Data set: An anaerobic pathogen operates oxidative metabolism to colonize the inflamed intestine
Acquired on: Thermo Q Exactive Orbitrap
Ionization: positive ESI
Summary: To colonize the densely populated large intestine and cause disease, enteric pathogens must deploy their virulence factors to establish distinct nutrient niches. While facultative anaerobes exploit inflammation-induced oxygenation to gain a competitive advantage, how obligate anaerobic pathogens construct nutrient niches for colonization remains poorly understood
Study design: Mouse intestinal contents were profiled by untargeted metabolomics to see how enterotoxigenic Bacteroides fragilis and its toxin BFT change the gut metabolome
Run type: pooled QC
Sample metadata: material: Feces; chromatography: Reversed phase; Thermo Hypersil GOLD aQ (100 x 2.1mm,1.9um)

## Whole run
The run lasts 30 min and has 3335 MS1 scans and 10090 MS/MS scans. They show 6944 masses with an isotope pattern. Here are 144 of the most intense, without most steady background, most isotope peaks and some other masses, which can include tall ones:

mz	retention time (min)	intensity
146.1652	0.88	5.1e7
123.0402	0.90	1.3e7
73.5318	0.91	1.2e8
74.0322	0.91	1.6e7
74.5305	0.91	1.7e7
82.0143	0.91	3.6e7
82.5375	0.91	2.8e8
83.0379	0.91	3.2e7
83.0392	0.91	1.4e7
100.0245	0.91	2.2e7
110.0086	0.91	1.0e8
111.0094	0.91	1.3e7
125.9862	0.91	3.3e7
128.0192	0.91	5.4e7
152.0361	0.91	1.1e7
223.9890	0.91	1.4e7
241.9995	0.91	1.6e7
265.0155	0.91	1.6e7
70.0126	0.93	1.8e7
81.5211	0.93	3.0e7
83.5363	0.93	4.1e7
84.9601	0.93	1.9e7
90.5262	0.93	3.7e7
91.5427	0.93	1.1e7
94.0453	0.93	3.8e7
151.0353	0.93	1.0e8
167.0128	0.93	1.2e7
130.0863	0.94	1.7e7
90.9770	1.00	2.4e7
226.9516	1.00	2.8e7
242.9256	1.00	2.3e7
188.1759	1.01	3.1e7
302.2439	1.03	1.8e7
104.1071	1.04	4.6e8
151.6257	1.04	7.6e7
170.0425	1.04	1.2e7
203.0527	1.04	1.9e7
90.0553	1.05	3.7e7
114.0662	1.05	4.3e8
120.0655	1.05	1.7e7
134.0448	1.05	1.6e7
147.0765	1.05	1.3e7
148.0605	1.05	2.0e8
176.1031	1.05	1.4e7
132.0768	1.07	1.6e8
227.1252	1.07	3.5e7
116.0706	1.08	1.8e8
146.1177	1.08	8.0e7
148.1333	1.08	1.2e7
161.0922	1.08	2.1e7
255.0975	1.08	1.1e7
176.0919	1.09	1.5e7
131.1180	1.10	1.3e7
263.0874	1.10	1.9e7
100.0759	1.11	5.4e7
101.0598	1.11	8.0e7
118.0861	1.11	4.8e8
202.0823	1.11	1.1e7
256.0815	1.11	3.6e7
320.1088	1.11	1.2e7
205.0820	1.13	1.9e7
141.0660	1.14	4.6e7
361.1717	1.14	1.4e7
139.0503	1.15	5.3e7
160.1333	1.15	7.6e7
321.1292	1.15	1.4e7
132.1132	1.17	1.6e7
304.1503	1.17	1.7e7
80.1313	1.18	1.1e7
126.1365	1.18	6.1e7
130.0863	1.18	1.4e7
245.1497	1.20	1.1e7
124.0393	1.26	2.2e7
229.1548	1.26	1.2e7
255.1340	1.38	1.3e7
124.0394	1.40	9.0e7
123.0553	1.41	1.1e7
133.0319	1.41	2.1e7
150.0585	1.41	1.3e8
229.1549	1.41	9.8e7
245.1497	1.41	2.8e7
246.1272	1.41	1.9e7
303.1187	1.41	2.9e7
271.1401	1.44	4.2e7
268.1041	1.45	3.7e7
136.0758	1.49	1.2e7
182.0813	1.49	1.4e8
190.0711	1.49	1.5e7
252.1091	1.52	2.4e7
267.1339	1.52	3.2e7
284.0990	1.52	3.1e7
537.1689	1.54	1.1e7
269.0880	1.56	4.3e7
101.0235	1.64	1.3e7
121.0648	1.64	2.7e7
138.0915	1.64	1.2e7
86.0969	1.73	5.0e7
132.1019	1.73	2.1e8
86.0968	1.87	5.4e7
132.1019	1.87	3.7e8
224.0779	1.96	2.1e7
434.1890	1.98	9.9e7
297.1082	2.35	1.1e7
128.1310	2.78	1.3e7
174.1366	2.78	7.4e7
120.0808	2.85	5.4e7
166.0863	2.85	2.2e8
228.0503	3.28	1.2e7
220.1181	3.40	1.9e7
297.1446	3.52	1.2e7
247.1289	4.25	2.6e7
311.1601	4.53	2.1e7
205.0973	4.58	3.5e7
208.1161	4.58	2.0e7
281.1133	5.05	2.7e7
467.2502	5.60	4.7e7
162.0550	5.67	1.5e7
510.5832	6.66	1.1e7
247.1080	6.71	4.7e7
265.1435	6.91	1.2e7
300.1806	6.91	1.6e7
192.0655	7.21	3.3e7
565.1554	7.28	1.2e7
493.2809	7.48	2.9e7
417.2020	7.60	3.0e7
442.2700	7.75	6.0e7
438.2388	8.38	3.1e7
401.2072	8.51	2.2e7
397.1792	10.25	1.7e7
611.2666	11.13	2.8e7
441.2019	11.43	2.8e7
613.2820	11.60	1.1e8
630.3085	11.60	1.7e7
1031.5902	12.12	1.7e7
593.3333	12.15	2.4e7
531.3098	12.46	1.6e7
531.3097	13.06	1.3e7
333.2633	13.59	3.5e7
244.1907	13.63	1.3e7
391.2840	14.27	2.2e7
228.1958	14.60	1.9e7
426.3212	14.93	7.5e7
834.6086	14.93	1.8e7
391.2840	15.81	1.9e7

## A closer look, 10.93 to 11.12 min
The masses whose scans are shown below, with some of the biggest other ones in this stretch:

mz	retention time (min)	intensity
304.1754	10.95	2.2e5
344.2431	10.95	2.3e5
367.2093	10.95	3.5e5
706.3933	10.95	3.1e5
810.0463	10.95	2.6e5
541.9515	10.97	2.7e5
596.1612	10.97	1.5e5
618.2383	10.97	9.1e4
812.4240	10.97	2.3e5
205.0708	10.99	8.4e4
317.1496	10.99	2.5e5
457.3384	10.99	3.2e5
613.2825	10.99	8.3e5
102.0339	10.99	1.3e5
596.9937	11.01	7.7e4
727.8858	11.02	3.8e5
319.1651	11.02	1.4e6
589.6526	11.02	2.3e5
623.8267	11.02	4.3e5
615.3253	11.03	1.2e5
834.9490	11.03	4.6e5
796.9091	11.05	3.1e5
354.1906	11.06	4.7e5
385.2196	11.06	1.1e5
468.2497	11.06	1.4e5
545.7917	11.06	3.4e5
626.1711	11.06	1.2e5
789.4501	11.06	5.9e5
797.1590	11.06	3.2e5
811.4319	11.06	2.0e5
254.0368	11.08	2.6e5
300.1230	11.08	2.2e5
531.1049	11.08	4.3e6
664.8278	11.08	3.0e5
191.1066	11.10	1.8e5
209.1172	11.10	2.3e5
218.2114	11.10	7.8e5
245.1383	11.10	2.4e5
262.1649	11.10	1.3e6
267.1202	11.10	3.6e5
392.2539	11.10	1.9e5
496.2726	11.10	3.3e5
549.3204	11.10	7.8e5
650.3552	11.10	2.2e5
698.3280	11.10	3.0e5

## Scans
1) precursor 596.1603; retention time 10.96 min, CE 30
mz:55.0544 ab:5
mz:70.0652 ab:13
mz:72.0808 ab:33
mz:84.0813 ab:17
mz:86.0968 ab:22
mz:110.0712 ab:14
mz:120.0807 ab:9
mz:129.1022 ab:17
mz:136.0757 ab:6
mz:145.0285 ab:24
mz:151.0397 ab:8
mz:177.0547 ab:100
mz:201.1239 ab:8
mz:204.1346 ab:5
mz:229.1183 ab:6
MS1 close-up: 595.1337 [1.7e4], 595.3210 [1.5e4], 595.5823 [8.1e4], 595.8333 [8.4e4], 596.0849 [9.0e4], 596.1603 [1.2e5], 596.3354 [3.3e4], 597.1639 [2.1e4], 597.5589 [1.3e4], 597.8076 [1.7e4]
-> Ion formula C26H30NO15+; adduct and structure open. Estimated probability 0.96.
Annotated peaks:
  55.0544 = C4H7+
  145.0285 = C9H5O2+
  151.0397 = C8H7O3+
  177.0547 = C10H9O3+

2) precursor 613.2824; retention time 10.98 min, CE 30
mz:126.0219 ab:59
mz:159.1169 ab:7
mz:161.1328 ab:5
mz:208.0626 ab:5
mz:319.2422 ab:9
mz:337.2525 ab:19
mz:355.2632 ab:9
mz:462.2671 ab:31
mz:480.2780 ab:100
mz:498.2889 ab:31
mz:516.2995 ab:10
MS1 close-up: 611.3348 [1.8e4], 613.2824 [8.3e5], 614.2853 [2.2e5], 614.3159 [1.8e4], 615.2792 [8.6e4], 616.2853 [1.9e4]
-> Ion formula C26H49N2O10S2+; adduct and structure open.

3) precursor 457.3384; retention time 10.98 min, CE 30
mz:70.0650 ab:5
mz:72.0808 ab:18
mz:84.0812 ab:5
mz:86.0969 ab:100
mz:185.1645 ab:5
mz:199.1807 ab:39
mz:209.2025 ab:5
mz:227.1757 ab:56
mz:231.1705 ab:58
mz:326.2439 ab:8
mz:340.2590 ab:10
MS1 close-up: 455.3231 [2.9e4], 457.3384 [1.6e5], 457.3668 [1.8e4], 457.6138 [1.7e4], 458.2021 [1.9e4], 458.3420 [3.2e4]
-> C23H45N4O5+; most likely C23H44N4O5 as [M+H]+. No structure assigned. Estimated probability 0.97.
Annotated peaks:
  70.0650 = C4H8N+
  72.0808 = C4H10N+
  84.0812 = C5H10N+
  86.0969 = C5H12N+
  185.1645 = C10H21N2O+
  199.1807 = C11H23N2O+
  227.1757 = C12H23N2O2+
  231.1705 = C11H23N2O3+
  326.2439 = C17H32N3O3+ (loss of C6H13NO2)
  340.2590 = C18H34N3O3+ (loss of C5H11NO2)

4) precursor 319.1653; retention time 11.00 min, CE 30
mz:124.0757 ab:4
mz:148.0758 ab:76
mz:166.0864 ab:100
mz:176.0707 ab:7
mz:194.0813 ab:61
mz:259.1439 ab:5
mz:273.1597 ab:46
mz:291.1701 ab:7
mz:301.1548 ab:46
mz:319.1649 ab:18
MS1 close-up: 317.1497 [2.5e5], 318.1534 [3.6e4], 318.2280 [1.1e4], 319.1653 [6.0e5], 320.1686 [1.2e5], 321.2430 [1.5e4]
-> C17H23N2O4+; most likely C17H22N2O4 as [M+H]+. No structure assigned. Estimated probability 0.96.
Annotated peaks:
  124.0757 = C7H10NO+ (loss of C10H13NO3)
  148.0758 = C9H10NO+ (loss of C8H13NO3)
  166.0864 = C9H12NO2+ (loss of C8H11NO2)
  176.0707 = C10H10NO2+ (loss of C7H13NO2)
  194.0813 = C10H12NO3+ (loss of C7H11NO)
  259.1439 = C15H19N2O2+ (loss of C2H4O2)
  273.1597 = C16H21N2O2+ (loss of CH2O2)
  291.1701 = C16H23N2O3+ (loss of CO)
  301.1548 = C17H21N2O3+ (loss of H2O)
  319.1649 = C17H23N2O4+ precursor

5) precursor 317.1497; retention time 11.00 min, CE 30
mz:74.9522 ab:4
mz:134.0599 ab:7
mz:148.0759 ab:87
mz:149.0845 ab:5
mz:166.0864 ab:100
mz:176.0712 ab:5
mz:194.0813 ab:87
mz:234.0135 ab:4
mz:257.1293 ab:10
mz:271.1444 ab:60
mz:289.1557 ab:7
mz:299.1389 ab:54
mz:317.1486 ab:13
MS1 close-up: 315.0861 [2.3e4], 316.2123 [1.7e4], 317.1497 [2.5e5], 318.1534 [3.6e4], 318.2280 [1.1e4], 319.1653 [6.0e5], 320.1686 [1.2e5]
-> Ion formula C17H21N2O4+; adduct and structure open. Estimated probability 0.99.
Annotated peaks:
  134.0599 = C8H8NO+ (loss of C9H13NO3)
  148.0759 = C9H10NO+ (loss of C8H11NO3)
  166.0864 = C9H12NO2+ (loss of C8H9NO2)
  176.0712 = C10H10NO2+ (loss of C7H11NO2)
  194.0813 = C10H12NO3+ (loss of C7H9NO)
  257.1293 = C15H17N2O2+ (loss of C2H4O2)
  271.1444 = C16H19N2O2+ (loss of CH2O2)
  289.1557 = C16H21N2O3+ (loss of CO)
  299.1389 = C17H19N2O3+ (loss of H2O)
  317.1486 = C17H21N2O4+ precursor

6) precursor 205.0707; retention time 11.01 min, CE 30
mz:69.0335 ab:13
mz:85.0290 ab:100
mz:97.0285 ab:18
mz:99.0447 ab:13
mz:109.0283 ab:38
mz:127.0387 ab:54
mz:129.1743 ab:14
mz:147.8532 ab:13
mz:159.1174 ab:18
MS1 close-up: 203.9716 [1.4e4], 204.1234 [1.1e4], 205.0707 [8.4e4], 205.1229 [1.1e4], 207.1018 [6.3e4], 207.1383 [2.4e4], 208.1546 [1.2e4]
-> Ion formula C8H13O6+; adduct and structure open. Estimated probability 1.00.
Annotated peaks:
  69.0335 = C4H5O+ (loss of C4H8O5)
  85.0290 = C4H5O2+ (loss of C4H8O4)
  97.0285 = C5H5O2+ (loss of C3H8O4)
  99.0447 = C5H7O2+ (loss of C3H6O4)
  109.0283 = C6H5O2+
  127.0387 = C6H7O3+ (loss of C2H6O3)

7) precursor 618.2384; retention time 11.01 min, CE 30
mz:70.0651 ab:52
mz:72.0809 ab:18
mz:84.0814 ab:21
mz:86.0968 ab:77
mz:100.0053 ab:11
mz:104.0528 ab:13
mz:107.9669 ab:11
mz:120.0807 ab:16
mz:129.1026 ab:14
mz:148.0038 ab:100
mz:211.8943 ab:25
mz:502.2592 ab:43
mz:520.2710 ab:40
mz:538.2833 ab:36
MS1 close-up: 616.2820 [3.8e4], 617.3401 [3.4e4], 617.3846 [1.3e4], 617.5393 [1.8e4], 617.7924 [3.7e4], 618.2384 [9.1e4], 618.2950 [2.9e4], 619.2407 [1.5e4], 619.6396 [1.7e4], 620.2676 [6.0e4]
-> C26H45NNaO10S2+; most likely C26H45NO10S2 as [M+Na]+. No structure assigned. Estimated probability 0.93.
Annotated peaks:
  70.0651 = C4H8N+
  72.0809 = C4H10N+
  84.0814 = C5H10N+
  86.0968 = C5H12N+
  104.0528 = C4H10NS+
  120.0807 = C8H10N+
  520.2710 = C26H43NNaO6S+ (loss of H2O4S)
Ranked candidates for C26H45NO10S2 [M+Na]+:
  10% CC(CCC(=O)NCCS(=O)(=O)O)C1CCC2C3C(OS(=O)(=O)O)CC4CC(O)CCC4(C)C3CC(O)C12C
  9% 3-Sulfocholyltaurine, CC(CCC(=O)NCCS(=O)(=O)O)C1CCC2C3C(O)CC4CC(OS(=O)(=O)O)CCC4(C)C3CC(O)C12C
  6% CC(CCC(=O)NCCS(=O)(=O)O)C1CCC2C3C(OS(=O)(=O)O)C(O)C4CC(O)CCC4(C)C3CCC12C
  75% other

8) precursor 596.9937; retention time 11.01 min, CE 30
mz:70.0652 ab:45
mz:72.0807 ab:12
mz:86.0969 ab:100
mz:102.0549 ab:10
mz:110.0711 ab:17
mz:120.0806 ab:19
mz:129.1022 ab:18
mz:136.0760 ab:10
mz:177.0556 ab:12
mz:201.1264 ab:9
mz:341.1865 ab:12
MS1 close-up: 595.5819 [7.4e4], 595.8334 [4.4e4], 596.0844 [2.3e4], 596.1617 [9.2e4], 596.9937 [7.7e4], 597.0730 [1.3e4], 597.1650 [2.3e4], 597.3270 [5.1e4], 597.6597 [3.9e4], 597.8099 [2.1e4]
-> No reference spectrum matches. No confident formula. Fragments with one fitting formula: 136.0760 C8H10NO+, 129.1022 C6H13N2O+, 120.0806 C8H10N+, 110.0711 C5H8N3+, 102.0549 C4H8NO2+, 86.0969 C5H12N+, 72.0807 C4H10N+, 70.0652 C4H8N+. The spectrum may be mixed.

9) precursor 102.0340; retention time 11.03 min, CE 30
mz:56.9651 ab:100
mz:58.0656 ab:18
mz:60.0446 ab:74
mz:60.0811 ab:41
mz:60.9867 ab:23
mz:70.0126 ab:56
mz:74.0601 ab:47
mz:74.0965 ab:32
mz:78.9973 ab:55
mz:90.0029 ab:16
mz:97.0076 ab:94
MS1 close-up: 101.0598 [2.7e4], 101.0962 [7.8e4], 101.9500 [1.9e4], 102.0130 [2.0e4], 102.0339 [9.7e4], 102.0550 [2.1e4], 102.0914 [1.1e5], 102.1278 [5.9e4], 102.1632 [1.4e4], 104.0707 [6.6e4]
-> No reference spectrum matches. No confident formula. The spectrum may be mixed.

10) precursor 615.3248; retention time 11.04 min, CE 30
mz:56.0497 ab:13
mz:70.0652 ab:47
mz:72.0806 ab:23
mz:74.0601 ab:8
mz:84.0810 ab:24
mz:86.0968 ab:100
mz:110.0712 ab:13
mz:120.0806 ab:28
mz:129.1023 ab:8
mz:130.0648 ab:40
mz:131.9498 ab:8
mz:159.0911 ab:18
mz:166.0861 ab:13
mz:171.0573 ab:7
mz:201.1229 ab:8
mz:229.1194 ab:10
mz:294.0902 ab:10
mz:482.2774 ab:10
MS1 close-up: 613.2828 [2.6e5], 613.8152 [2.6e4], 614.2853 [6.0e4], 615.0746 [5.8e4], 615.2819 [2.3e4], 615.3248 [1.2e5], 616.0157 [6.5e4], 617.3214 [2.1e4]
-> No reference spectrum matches. No confident formula. Fragments with one fitting formula: 130.0648 C9H8N+, 129.1023 C6H13N2O+, 120.0806 C8H10N+, 110.0712 C5H8N3+, 86.0968 C5H12N+, 84.0810 C5H10N+, 74.0601 C3H8NO+, 72.0806 C4H10N+, 70.0652 C4H8N+, 56.0497 C3H6N+.

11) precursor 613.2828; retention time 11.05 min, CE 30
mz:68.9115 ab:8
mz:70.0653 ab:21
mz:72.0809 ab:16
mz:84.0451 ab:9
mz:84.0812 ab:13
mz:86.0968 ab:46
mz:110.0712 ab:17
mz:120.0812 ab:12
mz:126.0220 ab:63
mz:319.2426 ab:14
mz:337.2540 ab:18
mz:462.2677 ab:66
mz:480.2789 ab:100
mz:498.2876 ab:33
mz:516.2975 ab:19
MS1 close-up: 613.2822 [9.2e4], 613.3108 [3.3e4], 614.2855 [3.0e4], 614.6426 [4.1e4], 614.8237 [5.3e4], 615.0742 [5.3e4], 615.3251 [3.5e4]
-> Elutes with scan 7, and together they fit one molecule, C26H45NO10S2, as [M+Na]+ there and [M+NH4]+ here. That would make the ion C26H49N2O10S2+.
Annotated peaks:
  70.0653 = C4H8N+
  72.0809 = C4H10N+
  84.0451 = C4H6NO+
  84.0812 = C5H10N+
  86.0968 = C5H12N+
  120.0812 = C8H10N+
  126.0220 = C2H8NO3S+
  337.2540 = C24H33O+

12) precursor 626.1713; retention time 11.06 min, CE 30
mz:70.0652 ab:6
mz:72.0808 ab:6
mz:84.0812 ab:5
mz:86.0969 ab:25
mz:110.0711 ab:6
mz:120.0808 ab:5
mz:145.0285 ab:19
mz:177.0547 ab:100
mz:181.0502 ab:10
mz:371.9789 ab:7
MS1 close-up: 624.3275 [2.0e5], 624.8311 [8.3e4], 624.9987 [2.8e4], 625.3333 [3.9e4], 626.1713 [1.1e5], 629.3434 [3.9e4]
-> Ion formula C27H32NO16+; adduct and structure open. Estimated probability 0.99.
Annotated peaks:
  145.0285 = C9H5O2+
  177.0547 = C10H9O3+
  181.0502 = C9H9O4+

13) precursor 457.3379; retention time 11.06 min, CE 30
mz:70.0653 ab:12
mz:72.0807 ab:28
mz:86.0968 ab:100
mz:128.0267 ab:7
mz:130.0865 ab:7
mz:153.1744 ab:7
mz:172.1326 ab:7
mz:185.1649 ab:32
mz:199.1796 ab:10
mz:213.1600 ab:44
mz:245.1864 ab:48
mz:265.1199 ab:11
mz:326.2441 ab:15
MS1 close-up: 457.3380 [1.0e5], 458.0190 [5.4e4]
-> C23H45N4O5+; most likely C23H44N4O5 as [M+H]+. No structure assigned. Estimated probability 0.97.
Annotated peaks:
  70.0653 = C4H8N+
  72.0807 = C4H10N+
  86.0968 = C5H12N+
  130.0865 = C6H12NO2+
  172.1326 = C9H18NO2+
  185.1649 = C10H21N2O+
  213.1600 = C11H21N2O2+
  245.1864 = C12H25N2O3+
  326.2441 = C17H32N3O3+ (loss of C6H13NO2)

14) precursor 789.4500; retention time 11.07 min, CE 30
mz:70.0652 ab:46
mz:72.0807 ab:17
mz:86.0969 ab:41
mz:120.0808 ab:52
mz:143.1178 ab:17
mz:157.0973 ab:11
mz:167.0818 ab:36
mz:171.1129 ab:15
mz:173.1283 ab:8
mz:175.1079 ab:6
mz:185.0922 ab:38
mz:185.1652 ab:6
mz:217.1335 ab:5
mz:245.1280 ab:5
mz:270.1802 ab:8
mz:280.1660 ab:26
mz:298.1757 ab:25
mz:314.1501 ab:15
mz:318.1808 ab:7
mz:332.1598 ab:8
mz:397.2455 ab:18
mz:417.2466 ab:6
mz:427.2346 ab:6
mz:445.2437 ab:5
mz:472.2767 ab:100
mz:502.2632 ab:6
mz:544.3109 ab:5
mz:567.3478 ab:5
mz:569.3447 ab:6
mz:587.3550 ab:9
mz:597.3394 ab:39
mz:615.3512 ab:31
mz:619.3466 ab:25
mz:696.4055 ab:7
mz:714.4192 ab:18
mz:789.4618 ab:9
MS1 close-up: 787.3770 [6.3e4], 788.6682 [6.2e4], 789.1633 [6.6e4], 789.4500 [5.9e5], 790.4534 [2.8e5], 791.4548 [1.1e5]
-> C38H61N8O10+; most likely C38H60N8O10 as [M+H]+. No structure assigned. Estimated probability 0.93.
Annotated peaks:
  70.0652 = C4H8N+
  72.0807 = C4H10N+
  86.0969 = C5H12N+
  120.0808 = C8H10N+
  143.1178 = C7H15N2O+
  157.0973 = C7H13N2O2+
  167.0818 = C8H11N2O2+
  171.1129 = C8H15N2O2+
  173.1283 = C8H17N2O2+
  175.1079 = C7H15N2O3+
  185.0922 = C8H13N2O3+
  185.1652 = C10H21N2O+
  217.1335 = C13H17N2O+
  245.1280 = C14H17N2O2+
  280.1660 = C14H22N3O3+
  298.1757 = C14H24N3O4+
  314.1501 = C17H20N3O3+
  318.1808 = C17H24N3O3+
  332.1598 = C17H22N3O4+
  417.2466 = C17H33N6O6+
  472.2767 = C21H38N5O7+
  502.2632 = C20H36N7O8+
  714.4192 = C36H56N7O8+ (loss of C2H5NO2)

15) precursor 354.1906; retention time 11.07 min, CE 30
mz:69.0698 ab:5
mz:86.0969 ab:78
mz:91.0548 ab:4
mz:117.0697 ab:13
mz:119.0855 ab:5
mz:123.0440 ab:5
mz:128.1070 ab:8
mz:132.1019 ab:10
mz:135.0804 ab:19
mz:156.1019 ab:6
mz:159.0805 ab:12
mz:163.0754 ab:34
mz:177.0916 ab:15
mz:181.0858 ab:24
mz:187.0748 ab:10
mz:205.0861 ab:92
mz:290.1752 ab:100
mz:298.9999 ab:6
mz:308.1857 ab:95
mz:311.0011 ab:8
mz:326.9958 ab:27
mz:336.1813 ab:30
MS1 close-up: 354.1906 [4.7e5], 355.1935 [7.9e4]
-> C18H28NO6+; most likely C18H27NO6 as [M+H]+. No structure assigned. Estimated probability 0.94.
Annotated peaks:
  69.0698 = C5H9+
  86.0969 = C5H12N+
  91.0548 = C7H7+
  117.0697 = C9H9+
  119.0855 = C9H11+
  123.0440 = C7H7O2+
  128.1070 = C7H14NO+
  132.1019 = C6H14NO2+
  135.0804 = C9H11O+
  156.1019 = C8H14NO2+ (loss of C10H14O4)
  159.0805 = C11H11O+ (loss of C7H17NO5)
  163.0754 = C10H11O2+ (loss of C8H17NO4)
  177.0916 = C11H13O2+ (loss of C7H15NO4)
  181.0858 = C10H13O3+ (loss of C8H15NO3)
  187.0748 = C12H11O2+
  205.0861 = C12H13O3+ (loss of C6H15NO3)
  290.1752 = C17H24NO3+ (loss of CH2O2 + H2O)
  308.1857 = C17H26NO4+ (loss of CH2O2)
  336.1813 = C18H26NO5+ (loss of H2O)
Ranked candidates for C18H27NO6 [M+H]+:
  47% CCC(C)C(NC(=O)CC1CCC(=O)C1CC=CCC(=O)O)C(=O)O
  53% other

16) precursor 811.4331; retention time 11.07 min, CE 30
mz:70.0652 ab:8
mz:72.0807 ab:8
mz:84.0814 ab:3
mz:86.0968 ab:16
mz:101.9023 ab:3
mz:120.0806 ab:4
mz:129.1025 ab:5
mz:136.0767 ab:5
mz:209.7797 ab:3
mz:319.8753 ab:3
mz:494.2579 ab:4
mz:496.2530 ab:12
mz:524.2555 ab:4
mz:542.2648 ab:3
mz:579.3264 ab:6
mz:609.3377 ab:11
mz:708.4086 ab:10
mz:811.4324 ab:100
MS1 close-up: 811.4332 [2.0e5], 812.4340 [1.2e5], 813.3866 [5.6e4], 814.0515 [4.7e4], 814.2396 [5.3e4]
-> Appears at about the same time as scan 14, and the two masses fit one molecule, C38H60N8O10, as [M+H]+ there and [M+Na]+ here. The ion is then C38H60N8NaO10+.
Annotated peaks:
  70.0652 = C4H8N+
  72.0807 = C4H10N+
  84.0814 = C5H10N+
  86.0968 = C5H12N+
  120.0806 = C8H10N+
  129.1025 = C6H13N2O+
  136.0767 = C8H10NO+
  811.4324 = C38H60N8NaO10+ precursor

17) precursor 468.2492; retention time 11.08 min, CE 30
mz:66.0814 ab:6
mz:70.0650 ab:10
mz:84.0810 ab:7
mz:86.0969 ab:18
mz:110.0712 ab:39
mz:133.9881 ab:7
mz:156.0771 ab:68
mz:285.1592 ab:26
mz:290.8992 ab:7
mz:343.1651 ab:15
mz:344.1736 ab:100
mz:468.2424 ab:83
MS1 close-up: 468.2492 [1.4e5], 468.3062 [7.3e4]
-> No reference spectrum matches. Tentative formulas, best first: C26H34N3O5+ 0.85. If right, neutral C26H33N3O5, [M+H]+. Under C26H34N3O5+: fragment formulas: 343.1651 C19H23N2O4+, 285.1592 C17H21N2O2+, 156.0771 C6H10N3O2+, 110.0712 C5H8N3+, 86.0969 C5H12N+, 84.0810 C5H10N+, 70.0650 C4H8N+.

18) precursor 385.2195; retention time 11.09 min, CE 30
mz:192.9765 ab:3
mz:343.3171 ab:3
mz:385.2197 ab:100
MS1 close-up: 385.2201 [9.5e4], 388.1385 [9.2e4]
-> Ion formula C18H34NaO7+; adduct and structure open. Another ion of the same compound would help confirm this.

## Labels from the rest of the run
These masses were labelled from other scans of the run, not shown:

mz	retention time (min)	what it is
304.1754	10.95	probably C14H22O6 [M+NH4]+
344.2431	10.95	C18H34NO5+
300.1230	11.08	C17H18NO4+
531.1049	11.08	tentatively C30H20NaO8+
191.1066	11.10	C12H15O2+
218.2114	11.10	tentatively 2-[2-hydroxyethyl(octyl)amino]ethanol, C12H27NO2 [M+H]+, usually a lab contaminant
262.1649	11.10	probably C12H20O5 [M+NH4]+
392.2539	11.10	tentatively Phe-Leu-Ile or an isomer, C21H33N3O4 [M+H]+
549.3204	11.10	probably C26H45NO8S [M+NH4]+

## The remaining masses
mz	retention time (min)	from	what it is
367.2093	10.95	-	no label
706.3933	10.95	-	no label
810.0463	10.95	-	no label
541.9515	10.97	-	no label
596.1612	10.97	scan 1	C26H30NO15+
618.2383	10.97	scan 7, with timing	probably [M+Na]+ of the molecule that gives 613.2825 (C26H45NO10S2)
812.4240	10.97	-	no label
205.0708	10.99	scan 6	C8H13O6+
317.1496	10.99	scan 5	C17H21N2O4+
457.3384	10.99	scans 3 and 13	probably C23H44N4O5 [M+H]+
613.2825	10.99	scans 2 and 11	probably C26H45NO10S2 [M+NH4]+
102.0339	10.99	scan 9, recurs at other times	no label (perhaps background, or a peak's tail)
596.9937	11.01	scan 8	no label
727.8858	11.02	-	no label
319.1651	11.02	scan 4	probably C17H22N2O4 [M+H]+
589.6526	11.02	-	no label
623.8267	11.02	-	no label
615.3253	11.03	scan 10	no label
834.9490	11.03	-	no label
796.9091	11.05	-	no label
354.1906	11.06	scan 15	probably C18H27NO6 [M+H]+
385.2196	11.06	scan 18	probably C18H34NaO7+
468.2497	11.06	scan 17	no label
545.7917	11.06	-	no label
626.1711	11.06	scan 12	C27H32NO16+
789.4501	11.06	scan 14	probably C38H60N8O10 [M+H]+
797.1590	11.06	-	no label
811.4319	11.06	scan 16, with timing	probably [M+Na]+ of the molecule that gives 789.4501 (C38H60N8O10)
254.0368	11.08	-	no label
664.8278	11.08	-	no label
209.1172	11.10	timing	probably [M+H-2H2O]+ of the molecule that gives 262.1649 (C12H20O5)
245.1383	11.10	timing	probably [M+H]+ of the molecule that gives 262.1649 (C12H20O5)
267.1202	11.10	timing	probably [M+Na]+ of the molecule that gives 262.1649 (C12H20O5)
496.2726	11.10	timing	probably [M+H-2H2O]+ of the molecule that gives 549.3204 (C26H45NO8S)
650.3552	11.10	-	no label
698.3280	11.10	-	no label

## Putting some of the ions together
- At 10.99 min, 2 masses probably come from one molecule, C26H45NO10S2: 613.2825 [M+NH4]+ and 618.2383 [M+Na]+.
- At 11.06 min, 2 masses probably come from one molecule, C38H60N8O10: 789.4501 [M+H]+ and 811.4319 [M+Na]+.
- At 11.10 min, 4 masses probably come from one molecule, C12H20O5: 262.1649 [M+NH4]+, 245.1383 [M+H]+, 267.1202 [M+Na]+ and 209.1172 [M+H-2H2O]+.
- At 11.10 min, 2 masses probably come from one molecule, C26H45NO8S: 549.3204 [M+NH4]+ and 496.2726 [M+H-2H2O]+.